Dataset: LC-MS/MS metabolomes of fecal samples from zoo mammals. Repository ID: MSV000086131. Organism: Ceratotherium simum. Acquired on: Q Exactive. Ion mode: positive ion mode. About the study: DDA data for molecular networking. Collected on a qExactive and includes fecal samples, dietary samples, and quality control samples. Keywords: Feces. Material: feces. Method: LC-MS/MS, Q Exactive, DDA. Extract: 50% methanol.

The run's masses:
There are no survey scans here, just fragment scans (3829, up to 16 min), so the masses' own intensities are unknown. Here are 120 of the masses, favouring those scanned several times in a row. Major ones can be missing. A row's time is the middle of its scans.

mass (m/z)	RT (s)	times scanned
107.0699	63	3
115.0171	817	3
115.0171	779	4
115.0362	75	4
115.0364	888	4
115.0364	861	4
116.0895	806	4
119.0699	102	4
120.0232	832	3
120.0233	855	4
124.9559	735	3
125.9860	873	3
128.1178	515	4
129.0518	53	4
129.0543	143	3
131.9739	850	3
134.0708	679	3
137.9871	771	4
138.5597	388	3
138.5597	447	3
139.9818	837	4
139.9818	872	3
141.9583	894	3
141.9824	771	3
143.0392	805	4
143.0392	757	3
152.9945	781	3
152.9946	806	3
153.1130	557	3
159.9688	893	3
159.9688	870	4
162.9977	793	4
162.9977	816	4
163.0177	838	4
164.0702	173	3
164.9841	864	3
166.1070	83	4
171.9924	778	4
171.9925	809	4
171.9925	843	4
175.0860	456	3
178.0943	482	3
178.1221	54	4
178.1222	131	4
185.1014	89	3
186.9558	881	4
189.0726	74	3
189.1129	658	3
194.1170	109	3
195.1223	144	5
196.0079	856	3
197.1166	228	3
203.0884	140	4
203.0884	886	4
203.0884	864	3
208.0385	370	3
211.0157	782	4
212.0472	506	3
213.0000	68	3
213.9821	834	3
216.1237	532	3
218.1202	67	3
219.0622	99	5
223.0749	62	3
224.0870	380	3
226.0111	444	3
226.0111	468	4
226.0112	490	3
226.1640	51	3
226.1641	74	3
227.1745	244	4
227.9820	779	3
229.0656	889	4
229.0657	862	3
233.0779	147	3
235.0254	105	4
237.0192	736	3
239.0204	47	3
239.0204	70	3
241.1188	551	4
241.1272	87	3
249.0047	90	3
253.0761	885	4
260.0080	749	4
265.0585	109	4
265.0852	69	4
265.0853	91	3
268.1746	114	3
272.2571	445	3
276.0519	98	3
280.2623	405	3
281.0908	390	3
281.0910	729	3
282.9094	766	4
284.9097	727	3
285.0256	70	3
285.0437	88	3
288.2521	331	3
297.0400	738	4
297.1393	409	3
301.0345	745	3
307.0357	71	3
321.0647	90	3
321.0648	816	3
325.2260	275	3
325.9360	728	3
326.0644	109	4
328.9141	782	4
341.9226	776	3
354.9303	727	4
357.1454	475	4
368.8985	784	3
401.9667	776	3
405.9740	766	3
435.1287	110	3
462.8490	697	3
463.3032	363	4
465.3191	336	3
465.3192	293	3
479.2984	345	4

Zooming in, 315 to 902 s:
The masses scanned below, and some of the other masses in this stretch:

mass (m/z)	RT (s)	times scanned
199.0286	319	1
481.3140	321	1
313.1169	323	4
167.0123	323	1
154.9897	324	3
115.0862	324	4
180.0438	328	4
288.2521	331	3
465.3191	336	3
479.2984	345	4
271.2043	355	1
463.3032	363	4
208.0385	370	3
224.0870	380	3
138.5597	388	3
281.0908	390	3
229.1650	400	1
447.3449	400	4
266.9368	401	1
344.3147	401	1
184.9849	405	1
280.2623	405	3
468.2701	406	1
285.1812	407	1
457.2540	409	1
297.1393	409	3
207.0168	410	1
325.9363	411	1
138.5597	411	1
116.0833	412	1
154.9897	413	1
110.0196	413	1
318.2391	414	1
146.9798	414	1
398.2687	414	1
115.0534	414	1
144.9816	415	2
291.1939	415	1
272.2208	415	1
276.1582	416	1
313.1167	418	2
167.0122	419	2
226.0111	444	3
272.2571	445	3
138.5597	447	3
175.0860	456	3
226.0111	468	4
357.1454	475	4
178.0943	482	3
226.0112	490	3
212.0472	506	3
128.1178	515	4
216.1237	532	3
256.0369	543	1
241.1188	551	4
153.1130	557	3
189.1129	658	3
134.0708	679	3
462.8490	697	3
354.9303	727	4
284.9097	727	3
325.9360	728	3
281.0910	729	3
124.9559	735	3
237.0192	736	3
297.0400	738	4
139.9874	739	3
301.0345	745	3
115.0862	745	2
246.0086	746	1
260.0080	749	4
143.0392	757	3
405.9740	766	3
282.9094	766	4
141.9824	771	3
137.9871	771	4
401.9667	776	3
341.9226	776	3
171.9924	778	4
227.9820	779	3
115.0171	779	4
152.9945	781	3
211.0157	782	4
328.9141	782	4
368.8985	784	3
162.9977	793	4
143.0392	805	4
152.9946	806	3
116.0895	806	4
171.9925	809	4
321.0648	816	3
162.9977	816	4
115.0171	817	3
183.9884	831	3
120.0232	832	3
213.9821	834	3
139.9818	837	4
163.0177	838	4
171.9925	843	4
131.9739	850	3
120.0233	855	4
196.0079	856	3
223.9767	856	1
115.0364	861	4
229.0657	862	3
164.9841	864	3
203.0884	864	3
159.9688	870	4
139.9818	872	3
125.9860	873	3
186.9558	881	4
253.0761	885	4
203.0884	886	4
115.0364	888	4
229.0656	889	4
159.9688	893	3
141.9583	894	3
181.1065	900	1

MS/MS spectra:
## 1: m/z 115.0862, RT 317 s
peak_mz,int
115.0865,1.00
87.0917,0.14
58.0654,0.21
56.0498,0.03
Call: Tentatively 1,3-Dimethyl-2-imidazolidinone, CN1CCN(C)C1=O (C5H10N2O, [M+H]+).
Structure candidates for C5H10N2O [M+H]+, most likely first:
  1,3-Dimethyl-2-imidazolidinone, CN1CCN(C)C1=O (0.68)
  1-methylpiperazin-2-one, CN1CCNCC1=O (0.07)
  none of these (0.25)
Peaks:
  56.0498 = C3H6N+
  58.0654 = C3H8N+
  87.0917 = C4H11N2+
  115.0865 = C5H11N2O+ precursor

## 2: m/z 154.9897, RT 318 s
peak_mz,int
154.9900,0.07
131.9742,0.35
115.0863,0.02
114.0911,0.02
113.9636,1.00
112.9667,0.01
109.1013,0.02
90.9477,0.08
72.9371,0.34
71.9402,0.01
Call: Likely inorganic or metal-containing ion.

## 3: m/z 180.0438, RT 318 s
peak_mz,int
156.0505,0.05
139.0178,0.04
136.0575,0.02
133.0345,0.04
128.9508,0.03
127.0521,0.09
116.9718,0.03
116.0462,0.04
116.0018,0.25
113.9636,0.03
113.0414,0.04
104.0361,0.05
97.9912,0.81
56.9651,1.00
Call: Reads as calcium adduct ion (CaC6H10N3O+).

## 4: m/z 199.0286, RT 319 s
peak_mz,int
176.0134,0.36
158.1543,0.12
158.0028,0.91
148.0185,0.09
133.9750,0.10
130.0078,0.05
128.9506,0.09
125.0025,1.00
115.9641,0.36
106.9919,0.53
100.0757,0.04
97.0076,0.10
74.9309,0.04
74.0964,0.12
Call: Unknown.

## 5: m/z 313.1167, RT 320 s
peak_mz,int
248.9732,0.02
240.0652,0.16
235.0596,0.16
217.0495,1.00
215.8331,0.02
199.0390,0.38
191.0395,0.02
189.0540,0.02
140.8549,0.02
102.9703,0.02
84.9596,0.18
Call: Candidate ion formulas, none certain: C17H17N2O4+, score 0.76. Top candidate: [M+H]+ of C17H16N2O4. Assuming C17H17N2O4+: fragments: 240.0652 C14H10NO3+, 217.0495 C12H9O4+, 199.0390 C12H7O3+.

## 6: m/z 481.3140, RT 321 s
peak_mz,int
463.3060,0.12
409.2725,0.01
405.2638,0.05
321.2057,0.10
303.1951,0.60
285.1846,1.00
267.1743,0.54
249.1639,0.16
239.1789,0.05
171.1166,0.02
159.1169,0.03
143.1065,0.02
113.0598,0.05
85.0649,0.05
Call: Likely formula C27H44O7 ([M+H]+, ion C27H45O7+). Much of the strong signal is not assigned to this ion.

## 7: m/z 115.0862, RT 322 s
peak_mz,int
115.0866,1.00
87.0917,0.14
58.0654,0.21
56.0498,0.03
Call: Tentatively 1,3-Dimethyl-2-imidazolidinone, CN1CCN(C)C1=O (C5H10N2O, [M+H]+).
Structure candidates for C5H10N2O [M+H]+, most likely first:
  1,3-Dimethyl-2-imidazolidinone, CN1CCN(C)C1=O (0.68)
  1-methylpiperazin-2-one, CN1CCNCC1=O (0.07)
  none of these (0.25)
Peaks:
  56.0498 = C3H6N+
  58.0654 = C3H8N+
  87.0917 = C4H11N2+
  115.0866 = C5H11N2O+ precursor

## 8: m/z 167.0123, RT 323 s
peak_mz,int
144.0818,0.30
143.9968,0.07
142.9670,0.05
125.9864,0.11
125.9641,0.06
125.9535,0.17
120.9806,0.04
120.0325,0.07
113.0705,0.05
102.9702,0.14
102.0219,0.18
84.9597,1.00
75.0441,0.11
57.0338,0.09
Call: Reads as calcium adduct ion (CaC5H7N2O2+).

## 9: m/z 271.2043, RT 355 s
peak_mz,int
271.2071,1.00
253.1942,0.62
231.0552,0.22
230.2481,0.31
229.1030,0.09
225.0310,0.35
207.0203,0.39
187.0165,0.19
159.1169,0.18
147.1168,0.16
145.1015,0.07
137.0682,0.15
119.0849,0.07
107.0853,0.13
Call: Losses from the precursor: H2O to 253.1942. By mass alone: 159.1169 C12H15+, 147.1168 C11H15+, 145.1015 C11H13+, 119.0849 C9H11+, 107.0853 C8H11+.

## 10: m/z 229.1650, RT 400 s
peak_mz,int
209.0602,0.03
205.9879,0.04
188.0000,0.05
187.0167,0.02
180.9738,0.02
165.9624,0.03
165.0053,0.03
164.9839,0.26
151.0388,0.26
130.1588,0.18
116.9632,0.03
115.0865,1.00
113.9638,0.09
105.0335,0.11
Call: Ion formula probably C10H21N4O2+.
Peaks:
  105.0335 = C7H5O+
  115.0865 = C5H11N2O+
  130.1588 = C8H20N+

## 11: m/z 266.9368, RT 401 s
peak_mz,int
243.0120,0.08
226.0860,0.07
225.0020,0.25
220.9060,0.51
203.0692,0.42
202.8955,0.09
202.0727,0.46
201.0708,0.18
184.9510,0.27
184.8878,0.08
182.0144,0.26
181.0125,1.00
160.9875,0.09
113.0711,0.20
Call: Likely inorganic or metal-containing ion. A better scan would help confirm this.

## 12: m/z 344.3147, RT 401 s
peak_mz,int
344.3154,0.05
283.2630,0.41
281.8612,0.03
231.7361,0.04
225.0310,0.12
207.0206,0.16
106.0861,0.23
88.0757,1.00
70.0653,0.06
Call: [M+H]+ of C20H41NO3; a weak lead is N,N-bis(2-hydroxyethyl)hexadecanamide, CCCCCCCCCCCCCCCC(=O)N(CCO)CCO or something close to it.
Peaks:
  70.0653 = C4H8N+
  88.0757 = C4H10NO+
  106.0861 = C4H12NO2+
  283.2630 = C18H35O2+
  344.3154 = C20H42NO3+ precursor

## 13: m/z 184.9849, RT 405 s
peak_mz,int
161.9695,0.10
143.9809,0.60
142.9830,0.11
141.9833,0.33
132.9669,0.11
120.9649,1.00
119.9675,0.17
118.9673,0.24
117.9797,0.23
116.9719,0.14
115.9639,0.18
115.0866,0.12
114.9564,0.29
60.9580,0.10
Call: Likely inorganic or metal-containing ion.

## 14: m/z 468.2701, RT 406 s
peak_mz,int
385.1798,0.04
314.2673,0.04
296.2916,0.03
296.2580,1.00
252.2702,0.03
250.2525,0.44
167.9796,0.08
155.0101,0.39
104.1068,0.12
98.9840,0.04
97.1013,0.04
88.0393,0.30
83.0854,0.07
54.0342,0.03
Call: Tentatively the lipid LPS O-15:1 (C21H42NO8P, [M+H]+).
Peaks:
  83.0854 = C6H11+
  88.0393 = C3H6NO2+
  97.1013 = C7H13+
  104.1068 = C5H14NO+
  155.0101 = C3H8O5P+
  250.2525 = C17H32N+
  296.2580 = C18H34NO2+

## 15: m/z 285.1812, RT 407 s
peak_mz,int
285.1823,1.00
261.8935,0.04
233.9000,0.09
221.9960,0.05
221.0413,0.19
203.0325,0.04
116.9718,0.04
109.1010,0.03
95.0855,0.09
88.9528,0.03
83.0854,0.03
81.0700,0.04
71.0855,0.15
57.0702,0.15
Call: The ion is C17H26NaO2+. This ion alone may not settle the call.

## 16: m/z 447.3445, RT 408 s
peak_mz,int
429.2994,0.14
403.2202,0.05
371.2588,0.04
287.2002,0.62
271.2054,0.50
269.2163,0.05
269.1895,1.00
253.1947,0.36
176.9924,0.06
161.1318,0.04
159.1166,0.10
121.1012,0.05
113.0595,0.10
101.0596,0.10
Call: The ion is C28H47O4+. A better scan would help confirm this. Much of the strong signal is not assigned to this ion.

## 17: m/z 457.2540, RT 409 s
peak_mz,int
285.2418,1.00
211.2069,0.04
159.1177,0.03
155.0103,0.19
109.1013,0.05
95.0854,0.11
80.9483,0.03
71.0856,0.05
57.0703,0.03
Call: Tentatively the lipid LPG 14:0 (C20H41O9P, [M+H]+).
Peaks:
  71.0856 = C5H11+
  95.0854 = C7H11+
  109.1013 = C8H13+
  155.0103 = C3H8O5P+
  285.2418 = C17H33O3+

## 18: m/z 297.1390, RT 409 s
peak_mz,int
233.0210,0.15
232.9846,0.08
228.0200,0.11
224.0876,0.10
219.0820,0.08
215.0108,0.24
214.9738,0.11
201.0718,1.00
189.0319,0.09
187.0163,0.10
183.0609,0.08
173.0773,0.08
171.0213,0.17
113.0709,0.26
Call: Likely metal adduct ion.

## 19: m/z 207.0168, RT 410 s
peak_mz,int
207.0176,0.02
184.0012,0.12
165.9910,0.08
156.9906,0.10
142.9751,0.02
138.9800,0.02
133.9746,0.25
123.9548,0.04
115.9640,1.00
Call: Likely inorganic or metal-containing ion.

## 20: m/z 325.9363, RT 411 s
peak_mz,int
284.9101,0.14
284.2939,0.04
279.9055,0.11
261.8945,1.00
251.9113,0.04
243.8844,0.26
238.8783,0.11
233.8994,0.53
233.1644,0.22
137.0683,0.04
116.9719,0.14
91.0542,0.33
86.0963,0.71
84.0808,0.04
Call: Likely inorganic or metal-containing ion.

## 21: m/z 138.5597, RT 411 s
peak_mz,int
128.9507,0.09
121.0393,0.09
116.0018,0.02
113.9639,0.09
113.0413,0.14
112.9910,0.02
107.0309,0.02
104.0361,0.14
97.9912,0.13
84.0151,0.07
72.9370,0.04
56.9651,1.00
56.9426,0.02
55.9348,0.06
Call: Likely inorganic or metal-containing ion. A better scan would help confirm this.

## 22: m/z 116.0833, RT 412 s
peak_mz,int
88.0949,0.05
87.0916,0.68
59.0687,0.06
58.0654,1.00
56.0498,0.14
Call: By mass alone: 58.0654 C3H8N+, 56.0498 C3H6N+.

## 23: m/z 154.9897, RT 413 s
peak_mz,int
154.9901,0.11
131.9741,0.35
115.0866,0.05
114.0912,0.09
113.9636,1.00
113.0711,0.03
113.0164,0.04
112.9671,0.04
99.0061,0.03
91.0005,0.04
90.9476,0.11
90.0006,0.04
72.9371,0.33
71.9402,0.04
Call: Likely inorganic or metal-containing ion.

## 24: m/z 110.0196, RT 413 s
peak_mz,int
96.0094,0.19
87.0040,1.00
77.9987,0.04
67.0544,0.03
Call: Likely inorganic or metal-containing ion.

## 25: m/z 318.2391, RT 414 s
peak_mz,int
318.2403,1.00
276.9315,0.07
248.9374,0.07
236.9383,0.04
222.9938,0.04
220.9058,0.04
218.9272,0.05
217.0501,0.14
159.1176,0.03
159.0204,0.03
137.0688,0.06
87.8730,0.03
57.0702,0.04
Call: The ion is C18H33NNaO2+. This ion alone may not settle the call.

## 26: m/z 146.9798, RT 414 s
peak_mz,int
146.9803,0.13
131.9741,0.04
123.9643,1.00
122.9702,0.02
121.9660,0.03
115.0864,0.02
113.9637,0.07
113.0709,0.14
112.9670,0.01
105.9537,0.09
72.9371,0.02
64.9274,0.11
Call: Likely inorganic or metal-containing ion.

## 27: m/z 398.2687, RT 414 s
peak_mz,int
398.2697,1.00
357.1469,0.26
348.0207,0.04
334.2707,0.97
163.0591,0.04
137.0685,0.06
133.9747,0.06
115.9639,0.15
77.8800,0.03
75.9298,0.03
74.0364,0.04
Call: Likely formula C20H41NO3S ([M+Na]+, ion C20H41NNaO3S+). This ion alone may not settle the call.
Peaks:
  334.2707 = C19H37NNaO2+
  398.2697 = C20H41NNaO3S+ precursor

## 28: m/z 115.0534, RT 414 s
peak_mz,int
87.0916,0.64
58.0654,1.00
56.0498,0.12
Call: Ion formula probably C9H7+. Possibly formed in the source.

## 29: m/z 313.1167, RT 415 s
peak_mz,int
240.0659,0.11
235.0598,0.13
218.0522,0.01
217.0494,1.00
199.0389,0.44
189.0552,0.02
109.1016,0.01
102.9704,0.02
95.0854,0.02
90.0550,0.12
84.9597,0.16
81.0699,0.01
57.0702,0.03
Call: Candidate ion formulas, none certain: C17H17N2O4+, score 0.76. Top candidate: [M+H]+ of C17H16N2O4. Assuming C17H17N2O4+: assigned ions: 240.0659 C14H10NO3+, 217.0494 C12H9O4+, 199.0389 C12H7O3+, 90.0550 C3H8NO2+.

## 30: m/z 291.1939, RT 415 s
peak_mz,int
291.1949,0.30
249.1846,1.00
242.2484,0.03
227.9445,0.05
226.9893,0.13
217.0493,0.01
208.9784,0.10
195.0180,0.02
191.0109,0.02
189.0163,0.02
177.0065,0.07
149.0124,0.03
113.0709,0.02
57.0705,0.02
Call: The ion is C18H27O3+. A better scan would help confirm this.
Peaks:
  249.1846 = C16H25O2+
  291.1949 = C18H27O3+ precursor

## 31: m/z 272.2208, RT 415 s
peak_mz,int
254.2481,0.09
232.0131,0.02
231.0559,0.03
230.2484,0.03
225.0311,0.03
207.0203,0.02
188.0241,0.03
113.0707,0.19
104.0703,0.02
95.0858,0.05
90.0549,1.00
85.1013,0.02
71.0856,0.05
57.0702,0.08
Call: Tentatively the lipid FA 12:0 amide of alanine (C15H29NO3, [M+H]+).
Peaks:
  57.0702 = C4H9+
  71.0856 = C5H11+
  90.0549 = C3H8NO2+
  95.0858 = C7H11+

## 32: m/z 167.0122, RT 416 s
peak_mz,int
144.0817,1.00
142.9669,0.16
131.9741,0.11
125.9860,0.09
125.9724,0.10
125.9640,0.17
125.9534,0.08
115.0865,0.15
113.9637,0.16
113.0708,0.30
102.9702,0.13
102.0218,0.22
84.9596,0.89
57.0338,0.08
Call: Reads as calcium adduct ion (CaC5H7N2O2+).

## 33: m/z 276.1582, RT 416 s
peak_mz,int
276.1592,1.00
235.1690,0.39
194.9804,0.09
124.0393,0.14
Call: The ion is C16H22NO3+. A better scan would help confirm this.

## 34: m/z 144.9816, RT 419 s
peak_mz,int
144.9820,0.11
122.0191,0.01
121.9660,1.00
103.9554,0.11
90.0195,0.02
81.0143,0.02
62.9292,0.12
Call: Likely inorganic or metal-containing ion.

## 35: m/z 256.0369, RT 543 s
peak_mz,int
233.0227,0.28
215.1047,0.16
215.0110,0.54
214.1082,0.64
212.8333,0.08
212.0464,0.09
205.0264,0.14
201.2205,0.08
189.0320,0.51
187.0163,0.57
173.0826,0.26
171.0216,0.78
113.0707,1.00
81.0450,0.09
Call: By mass alone: 113.0707 C5H9N2O+.

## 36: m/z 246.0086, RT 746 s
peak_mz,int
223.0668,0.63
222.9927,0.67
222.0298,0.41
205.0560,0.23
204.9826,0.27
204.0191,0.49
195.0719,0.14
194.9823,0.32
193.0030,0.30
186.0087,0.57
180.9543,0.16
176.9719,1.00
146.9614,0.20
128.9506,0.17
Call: Not annotated.

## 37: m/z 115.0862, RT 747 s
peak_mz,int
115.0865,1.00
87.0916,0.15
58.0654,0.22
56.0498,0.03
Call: Tentatively 1,3-Dimethyl-2-imidazolidinone, CN1CCN(C)C1=O (C5H10N2O, [M+H]+).
Structure candidates for C5H10N2O [M+H]+, most likely first:
  1,3-Dimethyl-2-imidazolidinone, CN1CCN(C)C1=O (0.68)
  1-methylpiperazin-2-one, CN1CCNCC1=O (0.07)
  none of these (0.25)
Peaks:
  56.0498 = C3H6N+
  58.0654 = C3H8N+
  87.0916 = C4H11N2+
  115.0865 = C5H11N2O+ precursor

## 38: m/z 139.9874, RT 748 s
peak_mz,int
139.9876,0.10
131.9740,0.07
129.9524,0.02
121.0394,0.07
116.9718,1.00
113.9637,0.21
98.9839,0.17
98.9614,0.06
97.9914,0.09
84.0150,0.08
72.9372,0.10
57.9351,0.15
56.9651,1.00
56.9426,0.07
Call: Likely inorganic or metal-containing ion.

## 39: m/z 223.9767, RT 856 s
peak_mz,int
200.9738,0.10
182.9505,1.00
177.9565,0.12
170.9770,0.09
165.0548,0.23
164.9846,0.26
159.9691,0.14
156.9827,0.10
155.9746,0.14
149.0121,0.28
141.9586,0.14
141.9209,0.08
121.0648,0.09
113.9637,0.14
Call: Likely inorganic or metal-containing ion.

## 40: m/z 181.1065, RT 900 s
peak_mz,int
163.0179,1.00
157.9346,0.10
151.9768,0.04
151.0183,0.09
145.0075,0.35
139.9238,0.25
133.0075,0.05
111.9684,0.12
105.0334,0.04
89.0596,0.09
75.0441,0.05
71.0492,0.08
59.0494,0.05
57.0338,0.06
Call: Ion formula probably C7H17O5+. This spectrum alone may not be enough to confirm it. Much of the strong signal is not assigned to this ion.

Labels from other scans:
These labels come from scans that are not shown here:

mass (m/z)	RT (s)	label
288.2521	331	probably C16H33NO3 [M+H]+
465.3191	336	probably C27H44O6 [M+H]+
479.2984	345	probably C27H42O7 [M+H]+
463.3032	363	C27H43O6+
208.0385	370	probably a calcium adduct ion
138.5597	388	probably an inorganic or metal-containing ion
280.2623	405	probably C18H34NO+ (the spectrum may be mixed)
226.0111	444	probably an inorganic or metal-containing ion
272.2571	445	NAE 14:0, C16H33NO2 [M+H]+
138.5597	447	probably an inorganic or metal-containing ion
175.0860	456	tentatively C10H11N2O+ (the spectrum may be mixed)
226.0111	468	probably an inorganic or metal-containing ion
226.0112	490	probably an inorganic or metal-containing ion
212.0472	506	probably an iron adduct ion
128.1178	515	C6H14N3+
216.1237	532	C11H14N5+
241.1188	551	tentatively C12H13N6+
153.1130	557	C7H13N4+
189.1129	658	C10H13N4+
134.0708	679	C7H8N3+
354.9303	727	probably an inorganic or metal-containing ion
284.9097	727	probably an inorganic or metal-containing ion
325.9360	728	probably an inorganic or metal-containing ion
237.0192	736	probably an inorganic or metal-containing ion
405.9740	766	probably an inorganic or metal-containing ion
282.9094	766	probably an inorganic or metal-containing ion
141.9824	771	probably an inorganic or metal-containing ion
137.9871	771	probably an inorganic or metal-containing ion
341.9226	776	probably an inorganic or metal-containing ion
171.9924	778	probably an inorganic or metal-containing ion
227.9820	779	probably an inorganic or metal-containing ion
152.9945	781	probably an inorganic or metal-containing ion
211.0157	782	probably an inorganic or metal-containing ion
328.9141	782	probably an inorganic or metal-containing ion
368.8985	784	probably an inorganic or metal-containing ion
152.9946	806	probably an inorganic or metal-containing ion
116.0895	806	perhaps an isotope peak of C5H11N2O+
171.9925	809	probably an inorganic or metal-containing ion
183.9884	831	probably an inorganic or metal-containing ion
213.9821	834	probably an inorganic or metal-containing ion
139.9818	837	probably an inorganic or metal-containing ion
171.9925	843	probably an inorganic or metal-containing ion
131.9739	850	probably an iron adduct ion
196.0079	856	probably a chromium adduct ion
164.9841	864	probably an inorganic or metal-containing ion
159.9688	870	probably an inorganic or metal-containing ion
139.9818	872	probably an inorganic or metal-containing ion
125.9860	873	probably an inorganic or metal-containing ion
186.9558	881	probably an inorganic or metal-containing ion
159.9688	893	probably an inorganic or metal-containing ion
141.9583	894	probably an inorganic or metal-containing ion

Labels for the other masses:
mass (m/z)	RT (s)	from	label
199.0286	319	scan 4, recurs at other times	no label (perhaps background, or a peak's tail)
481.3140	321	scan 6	probably C27H44O7 [M+H]+ (the spectrum may be mixed)
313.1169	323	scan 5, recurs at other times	no label (perhaps background, or a peak's tail)
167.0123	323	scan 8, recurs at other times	probably a calcium adduct ion (perhaps background, or a peak's tail)
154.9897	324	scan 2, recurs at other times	probably an inorganic or metal-containing ion (perhaps background, or a peak's tail)
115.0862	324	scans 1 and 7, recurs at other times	tentatively 1,3-Dimethyl-2-imidazolidinone, C5H10N2O [M+H]+ (perhaps background, or a peak's tail)
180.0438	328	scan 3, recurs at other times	probably a calcium adduct ion (perhaps background, or a peak's tail)
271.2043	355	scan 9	no label
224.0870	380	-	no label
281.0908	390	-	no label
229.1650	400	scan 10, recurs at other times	tentatively C10H21N4O2+ (perhaps background, or a peak's tail)
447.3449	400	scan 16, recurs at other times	probably C28H47O4+ (the spectrum may be mixed) (perhaps background, or a peak's tail)
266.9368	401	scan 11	probably an inorganic or metal-containing ion
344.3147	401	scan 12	tentatively N,N-bis(2-hydroxyethyl)hexadecanamide or an isomer, C20H41NO3 [M+H]+, usually a lab contaminant
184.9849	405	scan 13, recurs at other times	probably an inorganic or metal-containing ion (perhaps background, or a peak's tail)
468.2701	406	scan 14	tentatively LPS O-15:1, C21H42NO8P [M+H]+
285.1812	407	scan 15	probably C17H26NaO2+
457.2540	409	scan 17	tentatively LPG 14:0, C20H41O9P [M+H]+
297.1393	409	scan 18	probably a metal adduct ion
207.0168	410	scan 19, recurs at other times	probably an inorganic or metal-containing ion (perhaps background, or a peak's tail)
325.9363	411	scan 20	probably an inorganic or metal-containing ion
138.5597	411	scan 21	probably an inorganic or metal-containing ion
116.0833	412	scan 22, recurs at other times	no label (perhaps background, or a peak's tail)
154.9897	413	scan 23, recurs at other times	probably an inorganic or metal-containing ion (perhaps background, or a peak's tail)
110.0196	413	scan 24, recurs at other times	probably an inorganic or metal-containing ion (perhaps background, or a peak's tail)
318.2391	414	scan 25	probably C18H33NNaO2+
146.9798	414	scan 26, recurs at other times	probably an inorganic or metal-containing ion (perhaps background, or a peak's tail)
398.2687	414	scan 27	probably C20H41NO3S [M+Na]+
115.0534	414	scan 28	tentatively C9H7+
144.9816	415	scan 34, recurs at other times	probably an inorganic or metal-containing ion (perhaps background, or a peak's tail)
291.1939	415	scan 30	probably C18H27O3+
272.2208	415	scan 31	tentatively FA 12:0 amide of alanine, C15H29NO3 [M+H]+
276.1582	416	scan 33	probably C16H22NO3+
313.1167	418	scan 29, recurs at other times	no label (perhaps background, or a peak's tail)
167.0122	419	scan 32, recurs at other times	probably a calcium adduct ion (perhaps background, or a peak's tail)
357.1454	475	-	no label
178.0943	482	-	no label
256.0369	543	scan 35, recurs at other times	no label (perhaps background, or a peak's tail)
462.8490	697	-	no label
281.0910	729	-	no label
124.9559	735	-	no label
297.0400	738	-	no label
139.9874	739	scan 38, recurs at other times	probably an inorganic or metal-containing ion (perhaps background, or a peak's tail)
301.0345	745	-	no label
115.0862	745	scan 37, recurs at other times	tentatively 1,3-Dimethyl-2-imidazolidinone, C5H10N2O [M+H]+ (perhaps background, or a peak's tail)
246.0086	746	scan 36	no label
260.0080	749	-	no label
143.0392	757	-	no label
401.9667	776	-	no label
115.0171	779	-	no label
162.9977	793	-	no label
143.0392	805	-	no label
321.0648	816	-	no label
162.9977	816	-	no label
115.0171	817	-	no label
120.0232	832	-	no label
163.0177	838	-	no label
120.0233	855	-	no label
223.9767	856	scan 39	probably an inorganic or metal-containing ion
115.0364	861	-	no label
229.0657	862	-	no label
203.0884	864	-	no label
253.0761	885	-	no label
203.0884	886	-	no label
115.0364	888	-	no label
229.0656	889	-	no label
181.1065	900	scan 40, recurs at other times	tentatively C7H17O5+ (the spectrum may be mixed) (perhaps background, or a peak's tail)